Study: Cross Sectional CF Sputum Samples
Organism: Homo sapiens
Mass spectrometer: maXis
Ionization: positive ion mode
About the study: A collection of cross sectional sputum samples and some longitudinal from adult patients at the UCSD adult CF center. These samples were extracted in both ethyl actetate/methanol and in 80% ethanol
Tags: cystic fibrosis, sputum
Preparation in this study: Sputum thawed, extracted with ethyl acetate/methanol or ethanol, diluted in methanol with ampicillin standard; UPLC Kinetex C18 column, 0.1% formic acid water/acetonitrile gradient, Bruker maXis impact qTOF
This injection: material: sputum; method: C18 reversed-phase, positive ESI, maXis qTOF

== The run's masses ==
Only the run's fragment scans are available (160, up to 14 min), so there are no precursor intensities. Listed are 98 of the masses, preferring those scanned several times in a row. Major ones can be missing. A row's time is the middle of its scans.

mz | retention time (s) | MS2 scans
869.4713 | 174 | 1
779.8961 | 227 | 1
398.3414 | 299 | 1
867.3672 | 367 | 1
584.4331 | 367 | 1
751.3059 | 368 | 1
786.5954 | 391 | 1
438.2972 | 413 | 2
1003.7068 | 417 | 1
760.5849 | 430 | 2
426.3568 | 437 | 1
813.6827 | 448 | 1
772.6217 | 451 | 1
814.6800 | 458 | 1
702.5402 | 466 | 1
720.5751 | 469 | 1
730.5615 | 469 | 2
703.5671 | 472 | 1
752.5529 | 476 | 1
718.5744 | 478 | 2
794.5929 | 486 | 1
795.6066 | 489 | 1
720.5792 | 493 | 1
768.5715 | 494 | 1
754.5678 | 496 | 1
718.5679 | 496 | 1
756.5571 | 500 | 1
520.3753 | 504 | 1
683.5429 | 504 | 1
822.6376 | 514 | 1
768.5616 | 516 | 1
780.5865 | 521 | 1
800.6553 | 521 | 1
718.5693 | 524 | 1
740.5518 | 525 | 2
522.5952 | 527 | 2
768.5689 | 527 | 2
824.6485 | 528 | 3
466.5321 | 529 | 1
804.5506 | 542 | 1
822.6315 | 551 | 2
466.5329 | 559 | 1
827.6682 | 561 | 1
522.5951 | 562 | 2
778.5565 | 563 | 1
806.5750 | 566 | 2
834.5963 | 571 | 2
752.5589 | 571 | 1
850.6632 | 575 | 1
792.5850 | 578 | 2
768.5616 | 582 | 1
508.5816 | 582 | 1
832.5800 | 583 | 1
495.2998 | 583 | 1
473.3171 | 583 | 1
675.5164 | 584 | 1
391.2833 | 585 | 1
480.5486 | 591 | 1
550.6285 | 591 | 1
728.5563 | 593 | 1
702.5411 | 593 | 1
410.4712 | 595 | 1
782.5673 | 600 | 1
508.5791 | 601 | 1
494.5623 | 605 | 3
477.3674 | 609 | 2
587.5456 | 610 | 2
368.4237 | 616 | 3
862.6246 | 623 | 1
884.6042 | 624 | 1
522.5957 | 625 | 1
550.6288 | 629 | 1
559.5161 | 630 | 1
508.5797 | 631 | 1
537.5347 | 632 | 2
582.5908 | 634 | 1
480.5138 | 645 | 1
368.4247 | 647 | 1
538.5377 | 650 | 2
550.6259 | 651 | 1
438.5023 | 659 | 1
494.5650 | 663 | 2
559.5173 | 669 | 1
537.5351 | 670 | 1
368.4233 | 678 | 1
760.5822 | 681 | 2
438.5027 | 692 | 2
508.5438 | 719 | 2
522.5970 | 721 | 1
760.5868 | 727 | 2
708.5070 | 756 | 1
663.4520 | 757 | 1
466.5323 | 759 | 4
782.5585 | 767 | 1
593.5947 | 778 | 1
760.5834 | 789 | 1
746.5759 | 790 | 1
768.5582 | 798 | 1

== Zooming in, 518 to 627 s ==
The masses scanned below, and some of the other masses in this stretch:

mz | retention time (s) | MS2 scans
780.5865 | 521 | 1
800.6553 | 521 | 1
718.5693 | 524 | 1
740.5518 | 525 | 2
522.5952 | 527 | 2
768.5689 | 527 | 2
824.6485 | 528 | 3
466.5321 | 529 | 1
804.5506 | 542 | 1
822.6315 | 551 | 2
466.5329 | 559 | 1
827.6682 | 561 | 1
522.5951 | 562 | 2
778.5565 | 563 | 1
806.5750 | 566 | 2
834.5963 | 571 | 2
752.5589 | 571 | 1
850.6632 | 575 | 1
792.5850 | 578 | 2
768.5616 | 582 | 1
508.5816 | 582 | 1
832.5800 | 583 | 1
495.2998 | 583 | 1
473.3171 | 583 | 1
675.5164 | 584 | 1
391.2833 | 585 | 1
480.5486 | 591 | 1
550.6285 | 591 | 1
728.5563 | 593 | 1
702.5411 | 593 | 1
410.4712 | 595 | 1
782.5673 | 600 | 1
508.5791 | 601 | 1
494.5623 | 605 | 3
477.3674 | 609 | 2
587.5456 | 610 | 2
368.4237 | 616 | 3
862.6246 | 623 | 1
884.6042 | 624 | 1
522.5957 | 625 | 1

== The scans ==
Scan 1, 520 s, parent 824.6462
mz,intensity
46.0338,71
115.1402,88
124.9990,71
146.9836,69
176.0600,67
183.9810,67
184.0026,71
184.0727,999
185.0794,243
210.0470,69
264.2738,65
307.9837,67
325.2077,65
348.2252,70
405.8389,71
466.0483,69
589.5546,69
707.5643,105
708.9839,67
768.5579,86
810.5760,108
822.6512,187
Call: Tentatively the lipid PC O-40:4 (C48H90NO7P, [M+H]+). A better scan would help confirm this. Confidence 0.62.
Peaks: 589.5546 = C39H73O3+; 146.9836 = C4H4O4P+; 124.9990 = C2H6O4P+

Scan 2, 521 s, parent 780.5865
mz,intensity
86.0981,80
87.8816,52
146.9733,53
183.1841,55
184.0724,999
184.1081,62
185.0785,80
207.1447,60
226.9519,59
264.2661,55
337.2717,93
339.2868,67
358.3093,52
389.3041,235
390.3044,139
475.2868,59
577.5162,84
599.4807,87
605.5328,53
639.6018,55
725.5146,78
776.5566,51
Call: Ion formula probably C45H83NO7P+. Confidence 0.83. Class: Glycerophospholipids.
Peaks: 577.5162 = C37H69O4+; 389.3041 = C25H41O3+; 358.3093 = C24H40NO+; 337.2717 = C21H37O3+

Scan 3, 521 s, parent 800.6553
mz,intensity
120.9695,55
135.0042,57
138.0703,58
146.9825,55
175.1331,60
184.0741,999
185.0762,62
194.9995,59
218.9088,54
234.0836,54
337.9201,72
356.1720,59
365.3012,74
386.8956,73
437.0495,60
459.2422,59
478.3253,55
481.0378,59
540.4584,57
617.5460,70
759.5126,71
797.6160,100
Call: Tentatively the lipid PC O-38:2 (C46H90NO7P, [M+H]+). A better scan would help confirm this. Confidence 0.67.
Peaks: 617.5460 = C40H73O4+; 175.1331 = C9H19O3+; 120.9695 = C2H2O4P+

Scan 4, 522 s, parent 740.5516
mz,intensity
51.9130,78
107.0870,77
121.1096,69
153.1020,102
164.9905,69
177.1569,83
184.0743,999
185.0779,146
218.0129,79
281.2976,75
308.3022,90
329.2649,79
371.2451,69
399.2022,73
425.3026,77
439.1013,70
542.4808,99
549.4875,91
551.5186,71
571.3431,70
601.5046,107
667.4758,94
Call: Ion formula probably C40H80NNaO7P+. A better scan would help confirm this. Confidence 0.61.
Peaks: 425.3026 = C21H46O6P+

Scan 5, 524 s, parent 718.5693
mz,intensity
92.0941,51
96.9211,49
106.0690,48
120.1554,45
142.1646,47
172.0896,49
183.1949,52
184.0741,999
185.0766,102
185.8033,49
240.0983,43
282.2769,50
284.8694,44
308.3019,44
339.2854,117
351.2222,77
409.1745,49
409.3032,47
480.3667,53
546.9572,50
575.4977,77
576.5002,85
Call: Tentatively the lipid PC O-32:1 (C40H80NO7P, [M+H]+). Confidence 0.58.
Peaks: 240.0983 = C8H19NO5P+

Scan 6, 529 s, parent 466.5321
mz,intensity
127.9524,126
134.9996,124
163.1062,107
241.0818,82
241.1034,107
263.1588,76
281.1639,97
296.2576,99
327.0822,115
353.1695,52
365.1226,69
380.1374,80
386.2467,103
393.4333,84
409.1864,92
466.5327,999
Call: Ion formula probably C32H68N+. A better scan would help confirm this.

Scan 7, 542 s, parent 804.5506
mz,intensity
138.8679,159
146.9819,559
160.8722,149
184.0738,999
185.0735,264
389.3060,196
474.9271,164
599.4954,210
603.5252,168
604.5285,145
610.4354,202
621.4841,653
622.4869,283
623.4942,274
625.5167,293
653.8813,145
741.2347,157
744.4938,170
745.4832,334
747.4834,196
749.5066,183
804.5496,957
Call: Likely the lipid PC 38:7 (C46H78NO8P, [M+H]+). Confidence 0.75.
Peaks: 804.5496 = C46H79NO8P+ precursor; 749.5066 = C43H74O8P+ (loss of C3H5N); 747.4834 = C42H70NO8P+•; 745.4832 = C43H70O8P+ (loss of C3H9N); 744.4938 = C43H71NO7P+ (loss of C3H8O); 604.5285 = C38H70NO4+; 389.3060 = C25H41O3+

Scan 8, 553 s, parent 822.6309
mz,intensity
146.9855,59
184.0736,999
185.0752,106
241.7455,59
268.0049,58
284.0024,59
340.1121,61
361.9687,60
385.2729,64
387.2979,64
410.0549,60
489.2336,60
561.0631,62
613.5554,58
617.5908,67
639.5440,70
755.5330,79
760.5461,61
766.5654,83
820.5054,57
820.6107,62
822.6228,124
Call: Tentatively the lipid PC O-40:5 (C48H88NO7P, [M+H]+). A better scan would help confirm this. Confidence 0.65.
Peaks: 613.5554 = C41H73O3+

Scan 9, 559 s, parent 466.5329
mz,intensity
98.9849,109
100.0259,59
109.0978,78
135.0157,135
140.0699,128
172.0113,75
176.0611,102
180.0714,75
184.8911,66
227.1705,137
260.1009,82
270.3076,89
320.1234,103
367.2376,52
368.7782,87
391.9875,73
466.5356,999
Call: Ion formula probably C32H68N+. A better scan would help confirm this.

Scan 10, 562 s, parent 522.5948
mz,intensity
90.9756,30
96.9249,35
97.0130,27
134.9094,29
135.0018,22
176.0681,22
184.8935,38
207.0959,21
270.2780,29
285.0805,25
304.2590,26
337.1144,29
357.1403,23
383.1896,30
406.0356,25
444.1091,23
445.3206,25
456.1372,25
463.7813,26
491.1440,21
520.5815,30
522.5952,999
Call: Ion formula probably C36H76N+. A better scan would help confirm this.

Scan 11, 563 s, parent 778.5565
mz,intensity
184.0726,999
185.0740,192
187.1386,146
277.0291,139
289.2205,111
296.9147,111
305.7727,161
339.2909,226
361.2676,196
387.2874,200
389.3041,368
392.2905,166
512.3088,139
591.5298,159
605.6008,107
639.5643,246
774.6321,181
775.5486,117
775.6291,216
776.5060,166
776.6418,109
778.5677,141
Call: Tentatively the lipid PS 35:0 (C41H80NO10P, [M+H]+). Confidence 0.58.
Peaks: 778.5677 = C41H81NO10P+ precursor; 392.2905 = C20H43NO4P+; 389.3041 = C25H41O3+; 387.2874 = C25H39O3+; 339.2909 = C21H39O3+

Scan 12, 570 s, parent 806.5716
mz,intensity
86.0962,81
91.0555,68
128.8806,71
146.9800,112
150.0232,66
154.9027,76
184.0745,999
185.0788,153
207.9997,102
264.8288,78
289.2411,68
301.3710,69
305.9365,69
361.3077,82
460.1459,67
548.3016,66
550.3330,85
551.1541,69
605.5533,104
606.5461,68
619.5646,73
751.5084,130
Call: Ion C46H81NO8P+, likely [M+H]+ of C46H80NO8P; structure open. Confidence 0.75. Class: Glycerophospholipids.
Peaks: 619.5646 = C40H75O4+ (loss of C6H6NO4P); 606.5461 = C38H72NO4+; 361.3077 = C24H41O2+; 207.9997 = C5H7NO6P+; 86.0962 = C5H12N+

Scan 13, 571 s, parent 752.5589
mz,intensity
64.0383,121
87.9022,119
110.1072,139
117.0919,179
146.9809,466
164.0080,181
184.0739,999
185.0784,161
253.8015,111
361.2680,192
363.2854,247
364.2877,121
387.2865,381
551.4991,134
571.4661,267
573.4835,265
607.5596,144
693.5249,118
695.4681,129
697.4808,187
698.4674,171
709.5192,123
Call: Ion formula probably C43H79NO7P+. Confidence 0.75. Class: Glycerophospholipids.
Peaks: 709.5192 = C41H74O7P+ (loss of C2H5N); 693.5249 = C41H74O6P+ (loss of C2H5NO); 573.4835 = C37H65O4+ (loss of C6H14NO3P); 387.2865 = C25H39O3+; 117.0919 = C6H13O2+; 64.0383 = CH6NO2+

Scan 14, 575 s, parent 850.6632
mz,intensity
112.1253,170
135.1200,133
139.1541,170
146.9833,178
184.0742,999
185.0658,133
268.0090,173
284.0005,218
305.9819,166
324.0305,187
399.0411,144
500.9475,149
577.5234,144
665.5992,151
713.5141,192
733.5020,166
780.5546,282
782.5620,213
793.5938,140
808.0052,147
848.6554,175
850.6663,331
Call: Ion formula probably C50H93NO7P+. A better scan would help confirm this.

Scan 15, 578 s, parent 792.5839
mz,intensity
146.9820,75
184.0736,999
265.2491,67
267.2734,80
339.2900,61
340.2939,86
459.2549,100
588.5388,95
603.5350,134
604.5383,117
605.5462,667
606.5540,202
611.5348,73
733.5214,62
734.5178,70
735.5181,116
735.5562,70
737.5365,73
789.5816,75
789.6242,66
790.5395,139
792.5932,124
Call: Tentatively the lipid PC O-38:6 (C46H82NO7P, [M+H]+). A better scan would help confirm this. Confidence 0.58.
Peaks: 792.5932 = C46H83NO7P+ precursor; 735.5181 = C42H74NO7P+•; 733.5214 = C43H74O7P+ (loss of C3H9N); 606.5540 = C35H77NO4P+ (loss of C11H6O3); 604.5383 = C35H75NO4P+ (loss of C11H8O3); 603.5350 = C39H71O4+ (loss of C7H12NO3P); 339.2900 = C21H39O3+

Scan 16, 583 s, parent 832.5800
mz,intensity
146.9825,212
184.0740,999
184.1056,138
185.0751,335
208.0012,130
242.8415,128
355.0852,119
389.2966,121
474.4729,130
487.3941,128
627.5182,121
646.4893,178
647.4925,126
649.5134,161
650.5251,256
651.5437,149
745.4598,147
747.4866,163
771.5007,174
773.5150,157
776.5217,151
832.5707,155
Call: Ion formula probably C48H83NO8P+. A better scan would help confirm this.

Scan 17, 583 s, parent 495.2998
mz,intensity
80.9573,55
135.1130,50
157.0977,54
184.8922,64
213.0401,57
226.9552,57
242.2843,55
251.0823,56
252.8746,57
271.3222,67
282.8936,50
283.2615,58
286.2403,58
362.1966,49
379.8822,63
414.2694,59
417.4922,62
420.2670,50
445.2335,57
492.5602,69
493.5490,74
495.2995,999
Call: The ion is C29H45NaO3P+. This ion alone may not settle the call.

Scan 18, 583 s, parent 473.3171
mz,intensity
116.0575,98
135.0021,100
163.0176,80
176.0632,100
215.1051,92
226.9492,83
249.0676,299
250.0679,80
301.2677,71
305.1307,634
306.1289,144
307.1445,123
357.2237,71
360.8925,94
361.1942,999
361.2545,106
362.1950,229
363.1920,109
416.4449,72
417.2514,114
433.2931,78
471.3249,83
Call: Ion C29H46O3P+, likely [M+H]+ of C29H45O3P; structure open. Confidence 0.88. Class: Benzene and substituted derivatives. A better scan would help confirm this.
Peaks: 361.1942 = C21H30O3P+ (loss of C8H16); 307.1445 = C17H24O3P+ (loss of C12H22); 305.1307 = C17H22O3P+ (loss of C12H24); 249.0676 = C13H14O3P+
Chance of each structure for C29H45O3P [M+H]+: CC(C)(C)c1ccc(OP(C)(=O)Oc2ccc(C(C)(C)C)cc2C(C)(C)C)c(C(C)(C)C)c1 (22%); bis(2,4-ditert-butylphenyl) methyl phosphite, COP(Oc1ccc(C(C)(C)C)cc1C(C)(C)C)Oc1ccc(C(C)(C)C)cc1C(C)(C)C (12%); Cc1cc(C(C)(C)C)c(OP(O)Oc2ccc(C(C)(C)C)cc2C(C)(C)C)c(C(C)(C)C)c1 (10%); other (56%)

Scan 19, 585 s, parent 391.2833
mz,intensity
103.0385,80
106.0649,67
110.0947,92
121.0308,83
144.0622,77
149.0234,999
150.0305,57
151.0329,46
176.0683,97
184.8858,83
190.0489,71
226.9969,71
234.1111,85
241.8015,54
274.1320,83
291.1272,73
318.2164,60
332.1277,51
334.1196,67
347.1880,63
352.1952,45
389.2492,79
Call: Ion C24H39O4+, likely [M+H]+ of C24H38O4; structure open. Confidence 0.93. Class: Benzene and substituted derivatives.
Peaks: 149.0234 = C8H5O3+; 103.0385 = C4H7O3+
Chance of each structure for C24H38O4 [M+H]+: 2-O-octan-3-yl 1-O-octyl benzene-1,2-dicarboxylate, CCCCCCCCOC(=O)c1ccccc1C(=O)OC(CC)CCCCC (7%); Dioctyl Phthalate, CCCCCCCCOC(=O)c1ccccc1C(=O)OCCCCCCCC (5%); 2-hexadecoxycarbonylbenzoic acid, CCCCCCCCCCCCCCCCOC(=O)c1ccccc1C(=O)O (4%); other (84%)

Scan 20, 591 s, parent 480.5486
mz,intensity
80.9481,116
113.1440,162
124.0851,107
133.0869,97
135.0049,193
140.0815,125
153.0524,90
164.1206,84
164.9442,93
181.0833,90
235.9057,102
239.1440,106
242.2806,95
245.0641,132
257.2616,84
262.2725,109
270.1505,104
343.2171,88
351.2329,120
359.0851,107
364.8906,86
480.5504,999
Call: Ion formula probably C33H70N+. A better scan would help confirm this. Much of the strong signal is not assigned to this ion.

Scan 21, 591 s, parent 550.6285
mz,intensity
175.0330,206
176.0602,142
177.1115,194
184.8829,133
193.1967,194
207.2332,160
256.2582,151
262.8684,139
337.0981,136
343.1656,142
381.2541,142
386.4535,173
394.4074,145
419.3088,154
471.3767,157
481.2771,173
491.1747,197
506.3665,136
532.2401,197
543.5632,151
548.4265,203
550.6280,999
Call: Ion formula probably C38H80N+. Much of the strong signal is not assigned to this ion.

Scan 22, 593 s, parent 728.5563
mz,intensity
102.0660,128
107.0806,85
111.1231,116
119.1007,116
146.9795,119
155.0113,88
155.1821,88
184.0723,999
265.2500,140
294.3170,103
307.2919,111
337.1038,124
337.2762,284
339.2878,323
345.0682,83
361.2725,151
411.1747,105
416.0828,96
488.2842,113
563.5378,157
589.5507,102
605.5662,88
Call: Ion formula probably C41H79NO7P+.
Peaks: 563.5378 = C37H71O3+ (loss of C4H8NO4P); 361.2725 = C23H37O3+; 339.2878 = C21H39O3+; 294.3170 = C20H40N+; 155.0113 = C3H8O5P+

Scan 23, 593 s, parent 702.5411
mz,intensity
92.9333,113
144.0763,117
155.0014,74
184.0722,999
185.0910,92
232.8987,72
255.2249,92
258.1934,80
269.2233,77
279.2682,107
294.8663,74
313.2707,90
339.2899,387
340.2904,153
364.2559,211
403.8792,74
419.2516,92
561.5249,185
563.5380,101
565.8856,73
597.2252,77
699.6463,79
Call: Ion formula probably C39H77NO7P+. Confidence 0.62. Class: Glycerophospholipids.
Peaks: 563.5380 = C37H71O3+ (loss of C2H6NO4P); 561.5249 = C37H69O3+ (loss of C2H8NO4P); 339.2899 = C21H39O3+; 279.2682 = C19H35O+

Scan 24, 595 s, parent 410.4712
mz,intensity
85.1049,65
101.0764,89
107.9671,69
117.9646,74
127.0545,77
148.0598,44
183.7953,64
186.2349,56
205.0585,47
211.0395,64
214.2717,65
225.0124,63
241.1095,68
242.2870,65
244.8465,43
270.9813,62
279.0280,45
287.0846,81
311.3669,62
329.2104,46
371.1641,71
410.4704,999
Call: Ion formula probably C28H60N+.

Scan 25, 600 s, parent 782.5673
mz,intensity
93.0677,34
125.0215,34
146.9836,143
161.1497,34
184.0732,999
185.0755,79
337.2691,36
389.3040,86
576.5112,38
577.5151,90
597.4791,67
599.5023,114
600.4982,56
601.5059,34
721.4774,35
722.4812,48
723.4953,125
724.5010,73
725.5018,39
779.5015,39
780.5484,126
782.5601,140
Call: The ion is C42H82NNaO8P+. Confidence 0.97. Class: Glycerophospholipids.
Peaks: 782.5601 = C42H82NNaO8P+ precursor; 723.4953 = C39H73NaO8P+ (loss of C3H9N); 600.4982 = C36H67NNaO4+ (loss of C6H15O4P); 146.9836 = C4H4O4P+

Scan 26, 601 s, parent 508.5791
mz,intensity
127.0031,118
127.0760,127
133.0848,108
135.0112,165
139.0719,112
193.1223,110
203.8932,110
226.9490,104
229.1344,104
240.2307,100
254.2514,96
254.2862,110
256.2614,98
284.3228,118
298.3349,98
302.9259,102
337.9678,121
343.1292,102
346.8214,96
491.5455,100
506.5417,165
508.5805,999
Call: Ion formula probably C35H74N+. A better scan would help confirm this. Much of the strong signal is not assigned to this ion.

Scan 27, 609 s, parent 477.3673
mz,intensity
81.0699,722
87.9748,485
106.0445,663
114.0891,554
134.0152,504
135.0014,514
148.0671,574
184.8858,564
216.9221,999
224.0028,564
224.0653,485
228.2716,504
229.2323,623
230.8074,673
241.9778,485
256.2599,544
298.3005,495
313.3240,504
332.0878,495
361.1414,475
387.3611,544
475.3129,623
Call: Ion formula probably C28H49N2O4+. Much of the strong signal is not assigned to this ion.

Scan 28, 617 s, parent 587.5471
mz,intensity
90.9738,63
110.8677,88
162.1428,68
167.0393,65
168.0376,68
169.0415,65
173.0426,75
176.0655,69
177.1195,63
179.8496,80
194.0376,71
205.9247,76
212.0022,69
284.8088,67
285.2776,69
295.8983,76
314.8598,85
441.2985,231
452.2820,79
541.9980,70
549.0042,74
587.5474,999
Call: Ion formula probably C36H72N2NaO2+. This ion alone may not settle the call.

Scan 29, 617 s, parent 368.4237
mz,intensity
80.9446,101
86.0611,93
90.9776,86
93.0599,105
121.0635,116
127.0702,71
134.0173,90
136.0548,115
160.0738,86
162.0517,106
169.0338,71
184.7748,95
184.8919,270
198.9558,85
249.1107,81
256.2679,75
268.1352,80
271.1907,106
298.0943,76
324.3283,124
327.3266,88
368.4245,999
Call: Ion formula probably C25H54N+. A better scan would help confirm this. Much of the strong signal is not assigned to this ion.

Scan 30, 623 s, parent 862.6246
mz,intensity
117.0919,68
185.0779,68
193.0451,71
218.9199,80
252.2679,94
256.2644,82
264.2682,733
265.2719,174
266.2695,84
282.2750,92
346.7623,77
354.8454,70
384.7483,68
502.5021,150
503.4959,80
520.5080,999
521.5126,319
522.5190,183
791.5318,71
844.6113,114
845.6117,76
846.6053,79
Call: Ion C46H88NO13+, likely [M+H]+ of C46H87NO13; structure open. Confidence 0.79. Class: Sphingolipids. A better scan would help confirm this.
Peaks: 844.6113 = C46H86NO12+ (loss of H2O); 520.5080 = C34H66NO2+; 264.2682 = C18H34N+; 256.2644 = C16H34NO+; 252.2679 = C17H34N+; 117.0919 = C6H13O2+

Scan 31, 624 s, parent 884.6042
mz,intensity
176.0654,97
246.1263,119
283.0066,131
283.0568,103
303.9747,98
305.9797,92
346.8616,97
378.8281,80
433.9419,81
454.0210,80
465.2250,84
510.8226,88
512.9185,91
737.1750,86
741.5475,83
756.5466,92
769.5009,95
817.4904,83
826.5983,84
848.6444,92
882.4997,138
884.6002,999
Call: Elutes with scan 30, and the two masses fit one molecule, C46H87NO13, as [M+H]+ there and [M+Na]+ here. That would make the ion C46H87NNaO13+.

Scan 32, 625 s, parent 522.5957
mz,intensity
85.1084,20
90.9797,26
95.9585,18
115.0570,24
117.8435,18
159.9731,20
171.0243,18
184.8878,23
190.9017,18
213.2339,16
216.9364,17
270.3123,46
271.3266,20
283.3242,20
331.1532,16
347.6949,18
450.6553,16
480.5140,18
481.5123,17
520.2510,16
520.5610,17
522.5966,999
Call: Ion formula probably C36H76N+.

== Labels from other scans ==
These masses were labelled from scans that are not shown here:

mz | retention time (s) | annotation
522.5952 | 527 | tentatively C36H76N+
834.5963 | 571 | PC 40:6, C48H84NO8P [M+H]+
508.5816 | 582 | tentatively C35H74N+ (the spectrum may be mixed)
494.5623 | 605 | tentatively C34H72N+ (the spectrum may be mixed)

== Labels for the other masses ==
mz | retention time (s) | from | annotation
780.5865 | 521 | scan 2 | tentatively C45H83NO7P+
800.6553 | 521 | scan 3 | tentatively PC O-38:2, C46H90NO7P [M+H]+
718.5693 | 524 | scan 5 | tentatively PC O-32:1, C40H80NO7P [M+H]+
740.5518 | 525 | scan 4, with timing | probably [M+Na]+ of the molecule that gives 718.5693 (tentatively PC O-32:1)
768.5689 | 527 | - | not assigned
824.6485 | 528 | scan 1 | tentatively PC O-40:4, C48H90NO7P [M+H]+
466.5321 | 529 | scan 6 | tentatively C32H68N+
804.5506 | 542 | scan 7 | likely PC 38:7, C46H78NO8P [M+H]+
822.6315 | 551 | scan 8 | tentatively PC O-40:5, C48H88NO7P [M+H]+
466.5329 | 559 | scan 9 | tentatively C32H68N+
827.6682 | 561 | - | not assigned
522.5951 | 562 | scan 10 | tentatively C36H76N+
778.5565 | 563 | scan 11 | tentatively PS 35:0, C41H80NO10P [M+H]+
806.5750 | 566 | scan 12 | probably C46H80NO8P [M+H]+
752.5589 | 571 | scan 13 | tentatively C43H79NO7P+
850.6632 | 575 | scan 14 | tentatively C50H93NO7P+
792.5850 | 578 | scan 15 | tentatively PC O-38:6, C46H82NO7P [M+H]+
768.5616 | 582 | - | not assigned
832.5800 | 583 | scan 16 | tentatively C48H83NO8P+
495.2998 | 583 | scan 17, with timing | probably [M+Na]+ of the molecule that gives 473.3171 (C29H45O3P)
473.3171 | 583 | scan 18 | probably C29H45O3P [M+H]+
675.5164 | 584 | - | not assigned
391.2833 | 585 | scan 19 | probably C24H38O4 [M+H]+
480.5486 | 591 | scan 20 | tentatively C33H70N+ (the spectrum may be mixed)
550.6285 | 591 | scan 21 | tentatively C38H80N+ (the spectrum may be mixed)
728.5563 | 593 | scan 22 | tentatively C41H79NO7P+
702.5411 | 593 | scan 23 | tentatively C39H77NO7P+
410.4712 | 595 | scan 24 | tentatively C28H60N+
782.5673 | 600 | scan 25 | C42H82NNaO8P+
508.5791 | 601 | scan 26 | tentatively C35H74N+ (the spectrum may be mixed)
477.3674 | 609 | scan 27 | tentatively C28H49N2O4+ (the spectrum may be mixed)
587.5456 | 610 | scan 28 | tentatively C36H72N2NaO2+
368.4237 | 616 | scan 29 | tentatively C25H54N+ (the spectrum may be mixed)
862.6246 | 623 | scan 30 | probably C46H87NO13 [M+H]+
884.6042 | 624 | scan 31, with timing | probably [M+Na]+ of the molecule that gives 862.6246 (C46H87NO13)
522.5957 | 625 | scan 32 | tentatively C36H76N+

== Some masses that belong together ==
- At 524 s, 2 masses probably come from one molecule, tentatively PC O-32:1 (C40H80NO7P): 718.5693 [M+H]+ and 740.5518 [M+Na]+.
- At 583 s, 2 masses probably come from one molecule, C29H45O3P: 473.3171 [M+H]+ and 495.2998 [M+Na]+.
- At 623 s, 2 masses probably come from one molecule, C46H87NO13: 862.6246 [M+H]+ and 884.6042 [M+Na]+.